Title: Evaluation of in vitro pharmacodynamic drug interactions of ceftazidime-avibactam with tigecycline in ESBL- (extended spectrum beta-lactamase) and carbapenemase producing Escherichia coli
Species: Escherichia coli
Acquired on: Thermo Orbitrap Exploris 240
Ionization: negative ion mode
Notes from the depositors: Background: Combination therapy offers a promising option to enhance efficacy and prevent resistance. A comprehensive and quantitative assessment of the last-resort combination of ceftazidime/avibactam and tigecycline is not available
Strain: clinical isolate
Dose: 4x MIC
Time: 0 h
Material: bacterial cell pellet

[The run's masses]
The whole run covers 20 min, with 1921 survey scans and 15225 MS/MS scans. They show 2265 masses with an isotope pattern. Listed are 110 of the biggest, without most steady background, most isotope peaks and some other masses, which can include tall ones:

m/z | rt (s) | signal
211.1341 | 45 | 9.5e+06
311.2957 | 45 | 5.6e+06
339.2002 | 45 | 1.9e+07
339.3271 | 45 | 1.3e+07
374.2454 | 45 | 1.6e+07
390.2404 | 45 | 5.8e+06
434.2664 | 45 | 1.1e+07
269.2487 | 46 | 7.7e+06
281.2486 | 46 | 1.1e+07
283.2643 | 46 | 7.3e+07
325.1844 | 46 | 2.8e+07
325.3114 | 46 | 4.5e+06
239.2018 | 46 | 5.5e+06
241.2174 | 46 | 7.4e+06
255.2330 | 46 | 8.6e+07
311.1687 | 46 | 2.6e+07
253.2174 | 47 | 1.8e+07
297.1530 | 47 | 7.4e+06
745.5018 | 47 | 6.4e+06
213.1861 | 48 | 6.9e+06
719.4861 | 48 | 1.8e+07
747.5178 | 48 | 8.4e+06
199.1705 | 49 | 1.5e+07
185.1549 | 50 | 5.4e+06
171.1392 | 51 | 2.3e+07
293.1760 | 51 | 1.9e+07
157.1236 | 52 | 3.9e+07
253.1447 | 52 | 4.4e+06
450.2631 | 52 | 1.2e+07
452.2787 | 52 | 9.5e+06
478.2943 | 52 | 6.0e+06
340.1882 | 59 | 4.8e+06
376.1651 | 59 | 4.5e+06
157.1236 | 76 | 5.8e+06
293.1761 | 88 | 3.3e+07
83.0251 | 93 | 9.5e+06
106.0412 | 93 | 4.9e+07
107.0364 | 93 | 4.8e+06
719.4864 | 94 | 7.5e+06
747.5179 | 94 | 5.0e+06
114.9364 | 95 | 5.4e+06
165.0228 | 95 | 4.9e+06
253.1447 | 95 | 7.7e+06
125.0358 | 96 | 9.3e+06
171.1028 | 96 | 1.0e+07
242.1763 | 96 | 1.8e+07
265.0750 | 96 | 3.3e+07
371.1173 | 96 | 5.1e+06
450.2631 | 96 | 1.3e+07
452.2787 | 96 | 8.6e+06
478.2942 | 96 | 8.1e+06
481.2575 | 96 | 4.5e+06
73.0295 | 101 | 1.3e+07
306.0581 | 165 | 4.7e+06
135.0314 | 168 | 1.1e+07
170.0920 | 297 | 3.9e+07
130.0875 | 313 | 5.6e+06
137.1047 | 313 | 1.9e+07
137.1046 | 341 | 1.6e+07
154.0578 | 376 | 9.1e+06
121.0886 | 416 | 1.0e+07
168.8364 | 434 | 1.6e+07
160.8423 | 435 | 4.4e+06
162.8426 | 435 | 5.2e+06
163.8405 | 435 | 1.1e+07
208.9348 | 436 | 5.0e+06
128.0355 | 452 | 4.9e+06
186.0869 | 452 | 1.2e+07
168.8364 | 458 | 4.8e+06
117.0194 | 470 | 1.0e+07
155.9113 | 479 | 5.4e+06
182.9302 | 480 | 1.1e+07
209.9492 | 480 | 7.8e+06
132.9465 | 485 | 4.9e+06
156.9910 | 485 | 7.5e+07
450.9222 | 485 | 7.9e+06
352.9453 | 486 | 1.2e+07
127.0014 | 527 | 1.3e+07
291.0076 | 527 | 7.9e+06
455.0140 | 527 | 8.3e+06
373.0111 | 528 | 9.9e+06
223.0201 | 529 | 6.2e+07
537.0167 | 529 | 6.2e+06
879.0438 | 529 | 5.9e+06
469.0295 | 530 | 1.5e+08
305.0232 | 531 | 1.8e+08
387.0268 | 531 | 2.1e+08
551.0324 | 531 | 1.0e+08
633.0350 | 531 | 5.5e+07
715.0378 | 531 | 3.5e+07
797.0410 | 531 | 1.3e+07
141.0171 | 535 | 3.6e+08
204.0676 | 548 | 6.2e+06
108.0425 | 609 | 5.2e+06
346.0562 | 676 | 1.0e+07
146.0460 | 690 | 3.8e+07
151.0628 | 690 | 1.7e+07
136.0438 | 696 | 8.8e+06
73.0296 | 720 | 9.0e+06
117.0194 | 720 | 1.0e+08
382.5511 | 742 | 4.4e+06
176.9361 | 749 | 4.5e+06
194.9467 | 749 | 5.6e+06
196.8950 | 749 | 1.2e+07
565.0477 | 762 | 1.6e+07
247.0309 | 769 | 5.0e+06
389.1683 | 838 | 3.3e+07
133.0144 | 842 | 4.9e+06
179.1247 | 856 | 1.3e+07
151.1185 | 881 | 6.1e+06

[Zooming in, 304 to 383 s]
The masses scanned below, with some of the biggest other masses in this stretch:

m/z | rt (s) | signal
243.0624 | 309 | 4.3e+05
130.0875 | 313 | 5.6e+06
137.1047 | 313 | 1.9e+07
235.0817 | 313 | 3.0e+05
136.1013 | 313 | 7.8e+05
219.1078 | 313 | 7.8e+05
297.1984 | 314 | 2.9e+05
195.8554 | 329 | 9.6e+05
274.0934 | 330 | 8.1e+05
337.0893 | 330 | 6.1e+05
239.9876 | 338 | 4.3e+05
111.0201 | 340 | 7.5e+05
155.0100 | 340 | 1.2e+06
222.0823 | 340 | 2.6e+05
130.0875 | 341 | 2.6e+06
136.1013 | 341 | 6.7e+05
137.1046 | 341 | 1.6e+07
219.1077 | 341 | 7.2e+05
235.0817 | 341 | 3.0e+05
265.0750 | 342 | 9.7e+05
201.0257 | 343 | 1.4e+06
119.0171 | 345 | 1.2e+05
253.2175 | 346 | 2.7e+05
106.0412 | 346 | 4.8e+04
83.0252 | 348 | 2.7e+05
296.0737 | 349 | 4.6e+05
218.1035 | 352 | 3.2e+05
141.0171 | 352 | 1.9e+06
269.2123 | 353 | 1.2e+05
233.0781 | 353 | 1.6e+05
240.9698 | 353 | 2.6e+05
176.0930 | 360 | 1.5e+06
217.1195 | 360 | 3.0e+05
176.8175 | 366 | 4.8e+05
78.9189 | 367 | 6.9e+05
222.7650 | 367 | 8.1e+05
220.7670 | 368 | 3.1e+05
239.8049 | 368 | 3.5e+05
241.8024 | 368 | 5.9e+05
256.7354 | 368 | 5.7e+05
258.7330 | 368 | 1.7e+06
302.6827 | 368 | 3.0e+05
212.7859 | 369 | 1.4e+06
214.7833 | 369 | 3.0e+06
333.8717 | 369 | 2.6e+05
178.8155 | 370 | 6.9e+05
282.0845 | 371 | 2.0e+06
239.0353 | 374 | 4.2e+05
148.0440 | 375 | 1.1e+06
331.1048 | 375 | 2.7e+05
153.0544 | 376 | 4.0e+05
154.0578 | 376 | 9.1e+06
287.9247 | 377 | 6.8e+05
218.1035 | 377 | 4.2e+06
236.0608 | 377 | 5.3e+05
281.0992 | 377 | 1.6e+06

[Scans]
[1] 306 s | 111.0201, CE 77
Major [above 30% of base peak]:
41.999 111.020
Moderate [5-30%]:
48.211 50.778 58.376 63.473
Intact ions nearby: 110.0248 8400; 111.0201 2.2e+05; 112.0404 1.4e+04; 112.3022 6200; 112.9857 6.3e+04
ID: Composition C4H3N2O2-; not identified further. A better scan would help confirm this.
Peak formulas, by exact mass:
41.999 CNO- loss of C3H3NO
111.020 C4H3N2O2- (precursor)

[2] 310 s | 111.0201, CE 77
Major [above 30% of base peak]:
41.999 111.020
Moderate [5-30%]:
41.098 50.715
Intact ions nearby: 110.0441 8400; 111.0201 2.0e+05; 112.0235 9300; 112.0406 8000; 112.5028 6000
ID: Composition C4H3N2O2-; not identified further. A better scan would help confirm this.
Peak formulas, by exact mass:
41.999 CNO- loss of C3H3NO
111.020 C4H3N2O2- (precursor)

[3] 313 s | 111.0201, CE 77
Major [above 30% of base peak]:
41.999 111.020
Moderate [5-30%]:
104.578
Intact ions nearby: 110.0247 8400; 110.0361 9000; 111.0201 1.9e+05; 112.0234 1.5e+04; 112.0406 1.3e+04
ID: Composition C4H3N2O2-; not identified further. A better scan would help confirm this.
Peak formulas, by exact mass:
41.999 CNO- loss of C3H3NO
111.020 C4H3N2O2- (precursor)

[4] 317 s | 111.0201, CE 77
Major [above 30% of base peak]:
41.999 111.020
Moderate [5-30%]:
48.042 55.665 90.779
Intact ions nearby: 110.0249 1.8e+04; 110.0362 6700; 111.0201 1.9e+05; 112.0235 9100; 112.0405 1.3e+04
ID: Composition C4H3N2O2-; not identified further. A better scan would help confirm this.
Peak formulas, by exact mass:
41.999 CNO- loss of C3H3NO
111.020 C4H3N2O2- (precursor)

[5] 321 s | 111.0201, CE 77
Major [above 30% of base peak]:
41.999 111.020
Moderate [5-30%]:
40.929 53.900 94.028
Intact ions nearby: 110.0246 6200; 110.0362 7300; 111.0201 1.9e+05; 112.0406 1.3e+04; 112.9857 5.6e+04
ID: Composition C4H3N2O2-; not identified further.
Peak formulas, by exact mass:
41.999 CNO- loss of C3H3NO
111.020 C4H3N2O2- (precursor)

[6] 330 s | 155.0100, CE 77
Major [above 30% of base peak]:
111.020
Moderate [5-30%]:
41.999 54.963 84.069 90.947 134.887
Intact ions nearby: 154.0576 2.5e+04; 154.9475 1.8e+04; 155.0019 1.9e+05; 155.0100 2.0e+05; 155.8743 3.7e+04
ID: Ion C5H3N2O4-, likely [M-H]- of C5H4N2O4; structure open.
Chance of each structure for C5H4N2O4 [M-H]-:
Orotic acid, O=C(O)c1cc(O)nc(O)n1, p=38%
something else, p=62%
Peak formulas, by exact mass:
41.999 CNO-
111.020 C4H3N2O2- loss of CO2

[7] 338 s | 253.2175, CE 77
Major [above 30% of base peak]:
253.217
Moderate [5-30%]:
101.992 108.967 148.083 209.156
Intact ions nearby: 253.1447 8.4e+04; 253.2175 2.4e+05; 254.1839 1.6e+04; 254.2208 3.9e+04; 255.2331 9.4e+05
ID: Ion C16H29O2-, likely [M-H]- of C16H30O2; structure open.

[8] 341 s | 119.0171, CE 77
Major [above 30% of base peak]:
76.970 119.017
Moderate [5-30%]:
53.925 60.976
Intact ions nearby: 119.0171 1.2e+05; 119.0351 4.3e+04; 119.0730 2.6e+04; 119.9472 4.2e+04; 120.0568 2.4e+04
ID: Tentative composition C4H7O2S-. A better scan would help confirm this.
Peak formulas, by exact mass:
60.976 CHOS- loss of C3H6O
76.970 CHO2S- loss of C3H6
119.017 C4H7O2S- (precursor)

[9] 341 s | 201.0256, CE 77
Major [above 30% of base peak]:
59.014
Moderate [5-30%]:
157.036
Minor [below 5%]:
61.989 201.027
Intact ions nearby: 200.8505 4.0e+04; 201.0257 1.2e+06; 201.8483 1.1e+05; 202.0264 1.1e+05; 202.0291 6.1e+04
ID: Candidate ion formulas, none certain: C5H13O4S2- 0.11. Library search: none.

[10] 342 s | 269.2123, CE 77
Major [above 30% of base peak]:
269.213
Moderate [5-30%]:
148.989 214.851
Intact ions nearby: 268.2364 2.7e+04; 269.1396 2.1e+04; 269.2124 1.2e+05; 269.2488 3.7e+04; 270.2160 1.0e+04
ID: Composition C16H29O3-; not identified further. A better scan would help confirm this.

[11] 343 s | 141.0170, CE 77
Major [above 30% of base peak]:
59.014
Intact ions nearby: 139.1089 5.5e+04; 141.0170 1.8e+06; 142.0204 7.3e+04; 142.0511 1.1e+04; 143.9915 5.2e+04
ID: Tentative composition C4H6NaO4-. Another ion of the same compound would help confirm this.
Peak formulas, by exact mass:
59.014 C2H3O2- loss of C2H3NaO2

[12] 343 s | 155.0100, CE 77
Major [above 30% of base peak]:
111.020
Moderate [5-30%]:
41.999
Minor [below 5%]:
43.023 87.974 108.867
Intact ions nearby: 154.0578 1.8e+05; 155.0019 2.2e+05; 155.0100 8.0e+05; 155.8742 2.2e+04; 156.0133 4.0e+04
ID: Ion C5H3N2O4-, likely [M-H]- of C5H4N2O4; structure open.
Chance of each structure for C5H4N2O4 [M-H]-:
Orotic acid, O=C(O)c1cc(O)nc(O)n1, p=36%
something else, p=64%
Peak formulas, by exact mass:
41.999 CNO-
111.020 C4H3N2O2- loss of CO2

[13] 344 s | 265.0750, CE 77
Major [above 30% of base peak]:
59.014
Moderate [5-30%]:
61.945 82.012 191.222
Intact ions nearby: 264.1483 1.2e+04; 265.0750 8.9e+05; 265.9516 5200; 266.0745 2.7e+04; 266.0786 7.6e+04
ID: Ion C10H17O6S-, likely [M-H]- of C10H18O6S; structure open. A better scan would help confirm this.
Peak formulas, by exact mass:
59.014 C2H3O2-

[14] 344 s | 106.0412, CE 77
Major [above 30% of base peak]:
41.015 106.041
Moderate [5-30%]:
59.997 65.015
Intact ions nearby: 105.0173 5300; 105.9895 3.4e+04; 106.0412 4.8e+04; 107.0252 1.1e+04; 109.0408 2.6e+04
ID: Ion C5H4N3-, likely [M-H]- of C5H5N3; structure open.
Peak formulas, by exact mass:
65.015 C3HN2- loss of C2H3N
106.041 C5H4N3- (precursor)

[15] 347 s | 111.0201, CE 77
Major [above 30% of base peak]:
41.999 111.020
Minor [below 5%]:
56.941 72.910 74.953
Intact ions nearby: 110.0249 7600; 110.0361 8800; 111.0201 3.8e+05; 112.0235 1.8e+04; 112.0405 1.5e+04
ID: Appears at about the same time as scan 12, whose fragments include this mass, so it may be a piece broken off in the ion source. From this scan alone: Composition C4H3N2O2-; not identified further.
Peak formulas, by exact mass:
41.999 CNO- loss of C3H3NO
111.020 C4H3N2O2- (precursor)

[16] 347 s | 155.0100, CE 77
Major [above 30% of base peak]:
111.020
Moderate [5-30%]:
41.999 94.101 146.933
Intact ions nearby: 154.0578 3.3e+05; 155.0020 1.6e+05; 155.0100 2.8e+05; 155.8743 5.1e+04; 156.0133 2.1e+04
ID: Ion C5H3N2O4-, likely [M-H]- of C5H4N2O4; structure open.
Chance of each structure for C5H4N2O4 [M-H]-:
Orotic acid, O=C(O)c1cc(O)nc(O)n1, p=36%
something else, p=64%
Peak formulas, by exact mass:
41.999 CNO-
111.020 C4H3N2O2- loss of CO2

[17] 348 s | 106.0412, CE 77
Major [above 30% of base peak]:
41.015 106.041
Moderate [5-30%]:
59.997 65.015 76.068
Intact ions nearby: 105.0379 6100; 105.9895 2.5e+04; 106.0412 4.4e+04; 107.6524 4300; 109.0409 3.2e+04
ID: Ion C5H4N3-, likely [M-H]- of C5H5N3; structure open.
Peak formulas, by exact mass:
65.015 C3HN2- loss of C2H3N
106.041 C5H4N3- (precursor)

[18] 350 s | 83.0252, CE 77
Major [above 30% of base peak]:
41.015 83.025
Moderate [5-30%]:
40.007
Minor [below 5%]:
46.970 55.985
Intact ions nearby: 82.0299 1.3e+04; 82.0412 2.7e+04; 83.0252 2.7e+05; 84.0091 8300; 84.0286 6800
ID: Composition C3H3N2O-; not identified further.
Chance of each structure for C3H4N2O [M-H]-:
1,3-Dihydroimidazol-2-one, O=c1[nH]cc[nH]1, p=11%
something else, p=89%

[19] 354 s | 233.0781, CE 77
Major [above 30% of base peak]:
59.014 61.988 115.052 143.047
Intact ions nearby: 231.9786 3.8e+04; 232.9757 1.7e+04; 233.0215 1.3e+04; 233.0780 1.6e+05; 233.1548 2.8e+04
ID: Composition C8H13N2O6-; not identified further.
Peak formulas, by exact mass:
59.014 C2H3O2-
115.052 C4H7N2O2-
143.047 C5H7N2O3- loss of C3H6O3

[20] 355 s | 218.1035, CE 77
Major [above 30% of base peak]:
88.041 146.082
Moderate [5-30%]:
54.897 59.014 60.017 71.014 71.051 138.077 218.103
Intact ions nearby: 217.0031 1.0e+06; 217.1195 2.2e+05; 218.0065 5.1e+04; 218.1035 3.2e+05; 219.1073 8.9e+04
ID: [M-H]- of pantothenic acid (C9H17NO5); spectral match. CC(C)(CO)C(O)C(=O)NCCC(=O)O.
Peak formulas, by exact mass:
59.014 C2H3O2- acetate or sugar cross-ring ion
71.014 C3H3O2-
71.051 C4H7O-
88.041 C3H6NO2-
146.082 C6H12NO3- loss of C3H4O2
218.103 C9H16NO5- (precursor)

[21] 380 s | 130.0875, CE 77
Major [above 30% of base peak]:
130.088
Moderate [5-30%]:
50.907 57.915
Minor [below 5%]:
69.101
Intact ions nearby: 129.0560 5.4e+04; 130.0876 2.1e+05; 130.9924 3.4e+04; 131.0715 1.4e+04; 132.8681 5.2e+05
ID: Tentative composition C6H12NO2-.

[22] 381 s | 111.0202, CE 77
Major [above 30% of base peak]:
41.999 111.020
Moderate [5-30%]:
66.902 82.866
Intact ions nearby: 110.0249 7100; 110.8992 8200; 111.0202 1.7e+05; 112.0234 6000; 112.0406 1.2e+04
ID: This mass peaks at the same time as that of scan 12, whose fragments include this mass, so it may be a piece broken off in the ion source. Without that clue: Composition C4H3N2O2-; not identified further.
Peak formulas, by exact mass:
41.999 CNO- loss of C3H3NO
111.020 C4H3N2O2- (precursor)

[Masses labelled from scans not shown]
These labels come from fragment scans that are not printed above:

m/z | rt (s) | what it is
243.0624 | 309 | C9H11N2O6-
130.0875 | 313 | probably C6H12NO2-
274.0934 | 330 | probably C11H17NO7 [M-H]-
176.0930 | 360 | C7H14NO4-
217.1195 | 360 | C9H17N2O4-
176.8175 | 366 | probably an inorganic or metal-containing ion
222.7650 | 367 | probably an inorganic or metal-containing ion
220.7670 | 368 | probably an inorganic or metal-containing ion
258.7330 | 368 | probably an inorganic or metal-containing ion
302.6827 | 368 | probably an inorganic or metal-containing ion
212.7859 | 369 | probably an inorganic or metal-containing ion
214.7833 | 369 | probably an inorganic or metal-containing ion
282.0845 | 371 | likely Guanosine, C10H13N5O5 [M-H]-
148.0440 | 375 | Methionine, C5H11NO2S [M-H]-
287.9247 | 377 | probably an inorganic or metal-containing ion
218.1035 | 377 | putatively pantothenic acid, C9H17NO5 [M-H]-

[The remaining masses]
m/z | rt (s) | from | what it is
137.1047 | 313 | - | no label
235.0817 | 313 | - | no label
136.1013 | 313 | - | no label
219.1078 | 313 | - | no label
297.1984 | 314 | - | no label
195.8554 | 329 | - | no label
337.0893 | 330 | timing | probably [M+NO3]- of the molecule that gives 274.0934 (C11H17NO7)
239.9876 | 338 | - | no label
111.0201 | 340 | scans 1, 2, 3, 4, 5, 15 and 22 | probably C4H3N2O2-
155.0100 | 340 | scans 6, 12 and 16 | probably C5H4N2O4 [M-H]-
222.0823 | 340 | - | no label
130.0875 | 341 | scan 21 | tentatively C6H12NO2-
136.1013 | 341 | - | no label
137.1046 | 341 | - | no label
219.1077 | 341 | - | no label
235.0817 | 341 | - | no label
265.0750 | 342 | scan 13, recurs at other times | probably C10H18O6S [M-H]- (perhaps background, or a peak's tail)
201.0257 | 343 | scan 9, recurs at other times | no label (perhaps background, or a peak's tail)
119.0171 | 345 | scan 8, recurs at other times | tentatively C4H7O2S- (perhaps background, or a peak's tail)
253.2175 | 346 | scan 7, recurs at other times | probably C16H30O2 [M-H]- (perhaps background, or a peak's tail)
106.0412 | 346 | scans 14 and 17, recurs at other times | probably C5H5N3 [M-H]- (perhaps background, or a peak's tail)
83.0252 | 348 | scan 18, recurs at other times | C3H3N2O- (perhaps background, or a peak's tail)
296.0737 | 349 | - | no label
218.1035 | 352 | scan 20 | putatively pantothenic acid, C9H17NO5 [M-H]-
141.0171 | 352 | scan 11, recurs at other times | tentatively C4H6NaO4- (perhaps background, or a peak's tail)
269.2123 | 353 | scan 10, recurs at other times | probably C16H29O3- (perhaps background, or a peak's tail)
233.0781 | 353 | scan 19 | C8H13N2O6-
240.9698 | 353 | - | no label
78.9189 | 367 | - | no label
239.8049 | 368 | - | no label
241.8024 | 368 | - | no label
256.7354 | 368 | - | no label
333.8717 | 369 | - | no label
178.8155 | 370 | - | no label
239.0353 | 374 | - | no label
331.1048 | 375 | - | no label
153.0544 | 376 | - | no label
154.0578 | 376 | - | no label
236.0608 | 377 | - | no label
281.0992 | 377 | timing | probably [M+NO3]- of the molecule that gives 218.1035 (putatively pantothenic acid)

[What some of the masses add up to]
- At 330 s, 2 masses probably come from one molecule, C11H17NO7: 274.0934 [M-H]- and 337.0893 [M+NO3]-.
- At 377 s, 2 masses probably come from one molecule, putatively pantothenic acid (C9H17NO5): 218.1035 [M-H]- and 281.0992 [M+NO3]-.